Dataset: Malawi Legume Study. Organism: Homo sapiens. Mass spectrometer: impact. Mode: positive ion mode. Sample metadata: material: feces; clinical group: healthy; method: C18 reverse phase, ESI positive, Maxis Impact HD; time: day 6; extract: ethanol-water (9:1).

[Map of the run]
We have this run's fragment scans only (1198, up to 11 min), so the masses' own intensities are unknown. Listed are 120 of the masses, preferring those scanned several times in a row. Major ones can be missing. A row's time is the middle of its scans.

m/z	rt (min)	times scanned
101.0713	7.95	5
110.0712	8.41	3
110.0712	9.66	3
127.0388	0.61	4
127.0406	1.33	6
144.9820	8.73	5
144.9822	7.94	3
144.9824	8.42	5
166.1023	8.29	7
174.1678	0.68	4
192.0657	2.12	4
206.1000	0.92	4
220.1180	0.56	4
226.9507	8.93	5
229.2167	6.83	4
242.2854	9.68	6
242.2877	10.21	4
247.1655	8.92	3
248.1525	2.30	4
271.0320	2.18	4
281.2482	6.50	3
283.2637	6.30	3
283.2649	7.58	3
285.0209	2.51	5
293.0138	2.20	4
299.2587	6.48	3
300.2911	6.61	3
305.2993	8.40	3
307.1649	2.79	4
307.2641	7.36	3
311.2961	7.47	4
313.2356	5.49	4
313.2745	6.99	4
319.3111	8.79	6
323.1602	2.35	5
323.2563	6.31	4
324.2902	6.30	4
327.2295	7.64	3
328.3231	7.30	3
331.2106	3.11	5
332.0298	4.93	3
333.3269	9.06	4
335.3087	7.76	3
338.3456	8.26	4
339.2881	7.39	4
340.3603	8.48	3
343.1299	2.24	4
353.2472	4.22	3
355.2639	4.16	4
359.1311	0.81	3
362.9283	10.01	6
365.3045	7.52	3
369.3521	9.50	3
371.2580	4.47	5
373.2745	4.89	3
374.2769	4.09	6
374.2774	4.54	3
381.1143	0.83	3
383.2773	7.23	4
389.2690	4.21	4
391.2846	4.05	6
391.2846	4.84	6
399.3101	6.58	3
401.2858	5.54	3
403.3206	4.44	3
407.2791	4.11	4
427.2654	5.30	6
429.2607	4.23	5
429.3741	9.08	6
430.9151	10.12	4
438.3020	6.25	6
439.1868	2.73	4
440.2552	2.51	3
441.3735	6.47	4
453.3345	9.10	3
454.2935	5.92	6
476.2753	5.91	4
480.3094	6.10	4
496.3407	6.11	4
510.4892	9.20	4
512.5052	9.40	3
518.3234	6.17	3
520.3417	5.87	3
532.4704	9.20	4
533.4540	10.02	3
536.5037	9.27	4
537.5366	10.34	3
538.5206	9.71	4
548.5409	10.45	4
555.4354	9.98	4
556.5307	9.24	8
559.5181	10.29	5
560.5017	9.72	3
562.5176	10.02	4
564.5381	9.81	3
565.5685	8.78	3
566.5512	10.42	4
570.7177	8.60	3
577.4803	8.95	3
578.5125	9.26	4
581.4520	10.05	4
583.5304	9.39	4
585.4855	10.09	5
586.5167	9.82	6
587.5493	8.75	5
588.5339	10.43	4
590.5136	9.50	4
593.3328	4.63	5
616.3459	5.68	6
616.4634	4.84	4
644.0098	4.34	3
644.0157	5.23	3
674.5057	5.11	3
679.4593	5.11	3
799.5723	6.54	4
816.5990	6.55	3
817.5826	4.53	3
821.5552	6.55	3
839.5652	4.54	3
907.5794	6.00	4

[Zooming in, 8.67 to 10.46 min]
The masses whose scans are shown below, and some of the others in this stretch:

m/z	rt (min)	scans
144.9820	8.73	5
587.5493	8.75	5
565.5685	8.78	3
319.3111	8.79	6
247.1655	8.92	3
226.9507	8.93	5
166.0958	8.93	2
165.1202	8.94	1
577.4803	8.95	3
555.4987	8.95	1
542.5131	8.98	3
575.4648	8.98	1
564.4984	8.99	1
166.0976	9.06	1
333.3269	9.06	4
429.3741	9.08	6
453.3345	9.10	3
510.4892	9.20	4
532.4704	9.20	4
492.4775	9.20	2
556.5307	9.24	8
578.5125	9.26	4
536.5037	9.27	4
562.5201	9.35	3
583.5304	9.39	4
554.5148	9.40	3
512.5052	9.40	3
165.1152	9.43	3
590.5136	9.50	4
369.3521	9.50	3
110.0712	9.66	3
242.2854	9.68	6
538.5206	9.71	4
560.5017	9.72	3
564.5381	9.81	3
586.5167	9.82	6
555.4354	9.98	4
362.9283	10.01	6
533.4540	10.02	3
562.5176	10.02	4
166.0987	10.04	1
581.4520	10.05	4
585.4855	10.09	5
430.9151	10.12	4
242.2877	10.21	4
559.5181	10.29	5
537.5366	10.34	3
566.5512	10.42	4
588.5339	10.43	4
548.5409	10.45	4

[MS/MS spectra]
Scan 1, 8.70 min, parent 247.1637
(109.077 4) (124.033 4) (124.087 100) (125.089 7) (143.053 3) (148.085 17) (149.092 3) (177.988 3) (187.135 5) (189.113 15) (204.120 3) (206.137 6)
Best ion formula, uncertain: C11H23N2O4+. A better scan would help confirm this. Much of the strong signal is not assigned to this ion.

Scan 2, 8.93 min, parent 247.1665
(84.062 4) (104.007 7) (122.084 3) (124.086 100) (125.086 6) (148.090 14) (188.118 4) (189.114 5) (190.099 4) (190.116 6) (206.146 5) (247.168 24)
Best ion formula, uncertain: C12H19N6+. A better scan would help confirm this.
Assigned peaks:
- 247.168: C12H19N6+ precursor
- 189.114: C10H13N4+ (C2H6N2 lost)
- 188.118: C11H14N3+ (CH5N3 lost)
- 124.086: C6H10N3+

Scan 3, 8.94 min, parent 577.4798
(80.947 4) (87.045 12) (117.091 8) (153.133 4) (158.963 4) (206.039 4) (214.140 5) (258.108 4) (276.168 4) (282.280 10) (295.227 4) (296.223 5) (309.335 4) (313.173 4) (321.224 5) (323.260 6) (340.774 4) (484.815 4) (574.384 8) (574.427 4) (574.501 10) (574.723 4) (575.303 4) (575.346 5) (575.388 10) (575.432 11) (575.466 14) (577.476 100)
Best ion formula, uncertain: C34H66NaO5+. A better scan would help confirm this.

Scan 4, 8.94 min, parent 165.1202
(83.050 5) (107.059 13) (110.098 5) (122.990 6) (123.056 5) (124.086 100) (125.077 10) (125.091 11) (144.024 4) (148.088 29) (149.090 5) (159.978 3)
Best ion formula, uncertain: C9H14N3+. What was isolated is the M+1 isotope of that ion.

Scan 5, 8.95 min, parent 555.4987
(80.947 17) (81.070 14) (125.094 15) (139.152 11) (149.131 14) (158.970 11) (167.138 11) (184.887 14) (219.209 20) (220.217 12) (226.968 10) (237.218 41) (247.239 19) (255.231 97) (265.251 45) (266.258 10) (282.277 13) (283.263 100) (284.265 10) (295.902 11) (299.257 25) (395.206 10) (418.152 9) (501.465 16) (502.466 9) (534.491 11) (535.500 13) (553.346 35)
Ion formula C34H67O5+; adduct and structure open.
Chance of each structure for C34H66O5 [M+H]+:
- 11-(11-hydroxyhexadecanoyloxy)octadecanoic acid, CCCCCCCC(CCCCCCCCCC(=O)O)OC(=O)CCCCCCCCCC(O)CCCCC 0.19
- none of these 0.81
Assigned peaks:
- 501.465: C34H61O2+ (3 H2O lost)
- 299.257: C18H35O3+
- 283.263: C18H35O2+
- 265.251: C18H33O+
- 255.231: C16H31O2+
- 81.070: C6H9+

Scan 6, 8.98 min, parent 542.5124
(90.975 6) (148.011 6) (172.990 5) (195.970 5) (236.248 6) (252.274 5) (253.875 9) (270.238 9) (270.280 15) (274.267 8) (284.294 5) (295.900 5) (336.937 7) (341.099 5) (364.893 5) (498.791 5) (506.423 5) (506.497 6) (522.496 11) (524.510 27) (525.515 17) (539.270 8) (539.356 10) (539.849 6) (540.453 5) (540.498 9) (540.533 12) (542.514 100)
Ion formula C33H68NO4+; adduct and structure open. A better scan would help confirm this.

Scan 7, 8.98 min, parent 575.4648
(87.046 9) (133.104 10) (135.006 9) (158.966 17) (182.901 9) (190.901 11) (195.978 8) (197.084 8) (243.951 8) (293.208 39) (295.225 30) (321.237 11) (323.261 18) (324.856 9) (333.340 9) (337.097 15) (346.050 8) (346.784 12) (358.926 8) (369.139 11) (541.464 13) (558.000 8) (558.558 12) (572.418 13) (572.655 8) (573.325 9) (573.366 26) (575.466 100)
Best ion formula, uncertain: C36H63O5+. A better scan would help confirm this.

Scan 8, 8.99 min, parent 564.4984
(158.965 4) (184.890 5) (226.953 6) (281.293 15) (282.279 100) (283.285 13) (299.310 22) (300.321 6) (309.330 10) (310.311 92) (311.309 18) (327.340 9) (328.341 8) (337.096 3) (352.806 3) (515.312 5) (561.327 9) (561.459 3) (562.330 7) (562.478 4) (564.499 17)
A weak lead: Cer 33:0;O3, C33H67NO4, [M+Na]+. Another ion of the same compound would help confirm this.
Assigned peaks:
- 564.499: C33H67NNaO4+ precursor
- 310.311: C20H40NO+
- 282.279: C18H36NO+

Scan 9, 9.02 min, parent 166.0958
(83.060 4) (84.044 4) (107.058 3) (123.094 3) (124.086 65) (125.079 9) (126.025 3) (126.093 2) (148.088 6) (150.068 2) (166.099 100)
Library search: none. Formula: undetermined. Losses from the precursor: C2H2O to 124.086. Small ions: 84.044 C4H6NO+, 83.060 C4H7N2+.

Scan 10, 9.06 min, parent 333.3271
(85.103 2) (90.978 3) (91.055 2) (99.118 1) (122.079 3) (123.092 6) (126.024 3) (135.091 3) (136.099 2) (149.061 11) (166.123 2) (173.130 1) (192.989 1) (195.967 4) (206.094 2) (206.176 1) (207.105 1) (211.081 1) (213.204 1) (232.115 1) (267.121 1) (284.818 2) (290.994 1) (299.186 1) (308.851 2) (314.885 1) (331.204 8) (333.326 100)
Ion formula C22H41N2+; adduct and structure open. A better scan would help confirm this.

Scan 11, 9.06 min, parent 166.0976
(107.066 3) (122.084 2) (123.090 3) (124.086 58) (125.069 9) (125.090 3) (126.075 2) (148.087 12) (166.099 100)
C8H12N3O+; most likely C8H11N3O as [M+H]+. No structure assigned.
Chance of each structure for C8H11N3O [M+H]+:
- N-(2,4-diaminophenyl)acetamide, CC(=O)Nc1ccc(N)cc1N 0.06
- CC(=O)Nc1ccc(C)c(N)n1 (in silico) 0.05
- CC(=O)Nc1nc(N)ccc1C (in silico) 0.04
- CC(=O)Nc1cc(C)cc(N)n1 (in silico) 0.04
- none of these 0.81
Assigned peaks:
- 166.099: C8H12N3O+ precursor
- 148.087: C8H10N3+ (H2O lost)
- 124.086: C6H10N3+ (C2H2O lost)

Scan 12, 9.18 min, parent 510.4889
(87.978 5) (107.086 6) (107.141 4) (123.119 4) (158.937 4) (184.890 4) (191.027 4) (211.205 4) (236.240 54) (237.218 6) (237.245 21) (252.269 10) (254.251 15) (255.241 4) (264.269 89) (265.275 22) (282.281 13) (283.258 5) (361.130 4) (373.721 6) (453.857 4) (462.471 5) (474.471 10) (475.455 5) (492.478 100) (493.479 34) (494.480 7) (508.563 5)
Level 3: Cer 32:1;O2 | C32H63NO3 | [M+H]+. Sum composition; the individual chains are not resolved.
Assigned peaks:
- 492.478: C32H62NO2+ (H2O lost)
- 475.455: C32H59O2+ (H2O + NH3 lost)
- 474.471: C32H60NO+ (2 H2O lost)
- 462.471: C31H60NO+ (CH4O2 lost)
- 282.281: C18H36NO+
- 264.269: C18H34N+
- 252.269: C17H34N+
- 107.086: C8H11+

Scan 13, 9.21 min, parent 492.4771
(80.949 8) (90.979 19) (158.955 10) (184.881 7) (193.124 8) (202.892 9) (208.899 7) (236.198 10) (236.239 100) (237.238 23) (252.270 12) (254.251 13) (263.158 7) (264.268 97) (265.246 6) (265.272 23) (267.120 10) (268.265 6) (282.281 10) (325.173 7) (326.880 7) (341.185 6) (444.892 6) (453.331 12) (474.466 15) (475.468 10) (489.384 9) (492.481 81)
Elutes with scan 12, and together they fit one molecule, C32H63NO3, as [M+H]+ there and [M+H-H2O]+ here. The ion is then C32H62NO2+.
Assigned peaks:
- 492.481: C32H62NO2+ precursor
- 474.466: C32H60NO+ (H2O lost)
- 282.281: C18H36NO+
- 268.265: C17H34NO+
- 264.268: C18H34N+
- 252.270: C17H34N+
- 236.239: C16H30N+
- 193.124: C12H17O2+

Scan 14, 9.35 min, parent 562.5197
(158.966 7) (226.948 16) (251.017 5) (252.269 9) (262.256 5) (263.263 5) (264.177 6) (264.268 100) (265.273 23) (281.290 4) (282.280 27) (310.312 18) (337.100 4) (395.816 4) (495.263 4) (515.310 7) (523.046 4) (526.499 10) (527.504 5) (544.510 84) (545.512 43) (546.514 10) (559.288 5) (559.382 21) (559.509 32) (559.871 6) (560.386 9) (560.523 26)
[M+H]+ of Cer 18:1;O2/18:2, C36H67NO3 (rule-based lipid annotation). Double-bond positions are not determined.
Assigned peaks:
- 544.510: C36H66NO2+ (H2O lost)
- 526.499: C36H64NO+ (2 H2O lost)
- 310.312: C20H40NO+
- 282.280: C18H36NO+
- 264.268: C18H34N+
- 252.269: C17H34N+

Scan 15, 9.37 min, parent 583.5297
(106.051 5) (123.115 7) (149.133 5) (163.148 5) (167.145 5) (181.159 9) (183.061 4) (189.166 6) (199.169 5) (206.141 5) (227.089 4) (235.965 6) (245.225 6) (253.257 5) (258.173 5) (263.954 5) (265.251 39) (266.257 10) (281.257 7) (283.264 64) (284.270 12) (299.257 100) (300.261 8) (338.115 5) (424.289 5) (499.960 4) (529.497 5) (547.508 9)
C36H71O5+; most likely C36H70O5 as [M+H]+. No structure assigned.
Chance of each structure for C36H70O5 [M+H]+:
- 12-(12-hydroxyoctadecanoyloxy)octadecanoic acid, CCCCCCC(O)CCCCCCCCCCC(=O)OC(CCCCCC)CCCCCCCCCCC(=O)O 0.07
- 12-(7-hydroxyoctadecanoyloxy)octadecanoic acid, CCCCCCCCCCCC(O)CCCCCC(=O)OC(CCCCCC)CCCCCCCCCCC(=O)O 0.05
- 18-(18-hydroxyoctadecanoyloxy)octadecanoic acid, O=C(O)CCCCCCCCCCCCCCCCCOC(=O)CCCCCCCCCCCCCCCCCO 0.03
- none of these 0.85
Assigned peaks:
- 547.508: C36H67O3+ (2 H2O lost)
- 529.497: C36H65O2+ (3 H2O lost)
- 299.257: C18H35O3+
- 283.264: C18H35O2+
- 265.251: C18H33O+
- 245.225: C18H29+
- 199.169: C12H23O2+
- 181.159: C12H21O+
- 163.148: C12H19+
- 149.133: C11H17+

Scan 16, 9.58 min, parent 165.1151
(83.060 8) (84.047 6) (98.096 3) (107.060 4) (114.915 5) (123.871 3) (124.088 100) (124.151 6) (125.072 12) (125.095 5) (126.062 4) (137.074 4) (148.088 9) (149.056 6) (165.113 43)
Ion formula C8H13N4+; adduct and structure open.
Assigned peaks:
- 165.113: C8H13N4+ precursor
- 148.088: C8H10N3+ (NH3 lost)
- 124.088: C6H10N3+ (C2H3N lost)
- 107.060: C6H7N2+ (C2H6N2 lost)
- 83.060: C4H7N2+ (C4H6N2 lost)

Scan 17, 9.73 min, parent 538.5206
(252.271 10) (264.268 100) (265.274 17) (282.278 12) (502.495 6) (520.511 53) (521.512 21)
Cer 18:1;O2/16:0, C34H67NO3, [M+H]+; ceramide by its class-specific fragments. Double-bond positions are not determined.
Assigned peaks:
- 520.511: C34H66NO2+ (H2O lost)
- 502.495: C34H64NO+ (2 H2O lost)
- 282.278: C18H36NO+
- 264.268: C18H34N+
- 252.271: C17H34N+

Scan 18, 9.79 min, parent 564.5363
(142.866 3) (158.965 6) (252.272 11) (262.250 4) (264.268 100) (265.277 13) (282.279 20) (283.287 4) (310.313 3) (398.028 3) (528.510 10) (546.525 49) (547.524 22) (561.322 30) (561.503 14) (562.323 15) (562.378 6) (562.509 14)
Fragments are those of a ceramide. Mass fits Cer 18:1;O2/18:1, C36H69NO3, as [M+H]+.
Assigned peaks:
- 546.525: C36H68NO2+ (H2O lost)
- 282.279: C18H36NO+
- 264.268: C18H34N+

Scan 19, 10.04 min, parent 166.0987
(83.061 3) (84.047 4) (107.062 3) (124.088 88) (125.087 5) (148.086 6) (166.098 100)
C8H12N3O+; most likely C8H11N3O as [M+H]+. No structure assigned. Class: Organonitrogen compounds.
Chance of each structure for C8H11N3O [M+H]+:
- N-(4,6-dimethylpyrimidin-2-yl)acetamide, CC(=O)Nc1nc(C)cc(C)n1 0.05
- N-(2,5-dimethylpyrimidin-4-yl)acetamide, CC(=O)Nc1nc(C)ncc1C (in silico) 0.05
- none of these 0.90
Assigned peaks:
- 166.098: C8H12N3O+ precursor
- 148.086: C8H10N3+ (H2O lost)
- 124.088: C6H10N3+ (C2H2O lost)

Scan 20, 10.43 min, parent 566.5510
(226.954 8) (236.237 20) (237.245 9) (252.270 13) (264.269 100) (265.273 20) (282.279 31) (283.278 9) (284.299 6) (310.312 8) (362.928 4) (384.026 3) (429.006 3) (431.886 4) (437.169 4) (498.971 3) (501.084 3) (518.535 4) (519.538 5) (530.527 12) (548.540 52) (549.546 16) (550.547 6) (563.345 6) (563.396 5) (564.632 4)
Level 3: Cer 18:1;O2/18:0 | C36H71NO3 | [M+H]+.
Assigned peaks:
- 548.540: C36H70NO2+ (H2O lost)
- 530.527: C36H68NO+ (2 H2O lost)
- 310.312: C20H40NO+
- 282.279: C18H36NO+
- 264.269: C18H34N+
- 252.270: C17H34N+
- 236.237: C16H30N+

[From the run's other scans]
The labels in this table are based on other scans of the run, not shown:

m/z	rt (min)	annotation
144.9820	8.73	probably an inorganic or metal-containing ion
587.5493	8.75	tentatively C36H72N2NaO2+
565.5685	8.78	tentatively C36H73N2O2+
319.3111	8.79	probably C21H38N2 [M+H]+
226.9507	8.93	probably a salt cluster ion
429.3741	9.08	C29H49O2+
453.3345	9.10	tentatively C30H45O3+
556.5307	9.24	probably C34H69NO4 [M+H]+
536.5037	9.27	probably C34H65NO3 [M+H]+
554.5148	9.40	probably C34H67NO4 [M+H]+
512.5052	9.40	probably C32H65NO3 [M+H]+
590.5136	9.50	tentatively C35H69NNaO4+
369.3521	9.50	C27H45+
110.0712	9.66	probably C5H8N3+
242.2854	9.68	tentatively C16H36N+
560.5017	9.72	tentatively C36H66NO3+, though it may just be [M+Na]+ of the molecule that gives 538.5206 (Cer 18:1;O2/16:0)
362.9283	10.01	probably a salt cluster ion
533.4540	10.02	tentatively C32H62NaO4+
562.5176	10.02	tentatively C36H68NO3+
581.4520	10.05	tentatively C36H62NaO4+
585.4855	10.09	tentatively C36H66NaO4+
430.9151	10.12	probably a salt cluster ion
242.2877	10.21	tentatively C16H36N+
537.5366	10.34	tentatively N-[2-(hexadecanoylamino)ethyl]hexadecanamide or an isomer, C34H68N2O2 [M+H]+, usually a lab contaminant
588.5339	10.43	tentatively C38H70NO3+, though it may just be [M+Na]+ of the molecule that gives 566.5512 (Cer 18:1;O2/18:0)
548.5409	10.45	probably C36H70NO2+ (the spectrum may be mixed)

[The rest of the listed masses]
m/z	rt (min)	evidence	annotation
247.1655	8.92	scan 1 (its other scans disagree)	tentatively C11H23N2O4+ (the spectrum may be mixed)
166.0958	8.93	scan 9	unknown
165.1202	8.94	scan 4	perhaps an isotope peak of C9H14N3+
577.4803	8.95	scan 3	tentatively C34H66NaO5+
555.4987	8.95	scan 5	C34H67O5+
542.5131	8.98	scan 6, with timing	probably [M+H]+ of the molecule that gives 564.4984 (tentatively Cer 33:0;O3)
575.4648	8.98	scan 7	tentatively C36H63O5+
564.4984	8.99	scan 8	tentatively Cer 33:0;O3, C33H67NO4 [M+Na]+
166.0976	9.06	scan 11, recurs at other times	probably C8H11N3O [M+H]+ (perhaps background, or a peak's tail)
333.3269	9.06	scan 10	probably C22H41N2+
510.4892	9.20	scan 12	Cer 32:1;O2, C32H63NO3 [M+H]+
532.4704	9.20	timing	probably [M+Na]+ of the molecule that gives 510.4892 (Cer 32:1;O2)
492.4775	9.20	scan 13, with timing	probably [M+H-H2O]+ of the molecule that gives 510.4892 (Cer 32:1;O2)
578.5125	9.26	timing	probably [M+Na]+ of the molecule that gives 556.5307 (C34H69NO4)
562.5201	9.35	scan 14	Cer 18:1;O2/18:2, C36H67NO3 [M+H]+
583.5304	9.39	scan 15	probably C36H70O5 [M+H]+
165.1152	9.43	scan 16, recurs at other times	C8H13N4+ (perhaps background, or a peak's tail)
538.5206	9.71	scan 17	Cer 18:1;O2/16:0, C34H67NO3 [M+H]+
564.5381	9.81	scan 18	Cer 18:1;O2/18:1, C36H69NO3 [M+H]+
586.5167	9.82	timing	probably [M+Na]+ of the molecule that gives 564.5381 (Cer 18:1;O2/18:1)
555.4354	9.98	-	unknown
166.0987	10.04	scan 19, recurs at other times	probably C8H11N3O [M+H]+ (perhaps background, or a peak's tail)
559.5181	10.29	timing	probably [M+Na]+ of the molecule that gives 537.5366 (tentatively N-[2-(hexadecanoylamino)ethyl]hexadecanamide or an isomer), usually a lab contaminant
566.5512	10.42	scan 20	Cer 18:1;O2/18:0, C36H71NO3 [M+H]+

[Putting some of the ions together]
- At 8.99 min, 2 masses probably come from one molecule, tentatively Cer 33:0;O3 (C33H67NO4): 564.4984 [M+Na]+ and 542.5131 [M+H]+.
- At 9.20 min, 3 masses probably come from one molecule, Cer 32:1;O2 (C32H63NO3): 510.4892 [M+H]+, 532.4704 [M+Na]+ and 492.4775 [M+H-H2O]+.
- At 9.24 min, 2 masses probably come from one molecule, C34H69NO4: 556.5307 [M+H]+ and 578.5125 [M+Na]+.
- At 9.81 min, 2 masses probably come from one molecule, Cer 18:1;O2/18:1 (C36H69NO3): 564.5381 [M+H]+ and 586.5167 [M+Na]+.
- At 10.34 min, 2 masses probably come from one molecule, tentatively N-[2-(hexadecanoylamino)ethyl]hexadecanamide or an isomer (C34H68N2O2), usually a lab contaminant: 537.5366 [M+H]+ and 559.5181 [M+Na]+.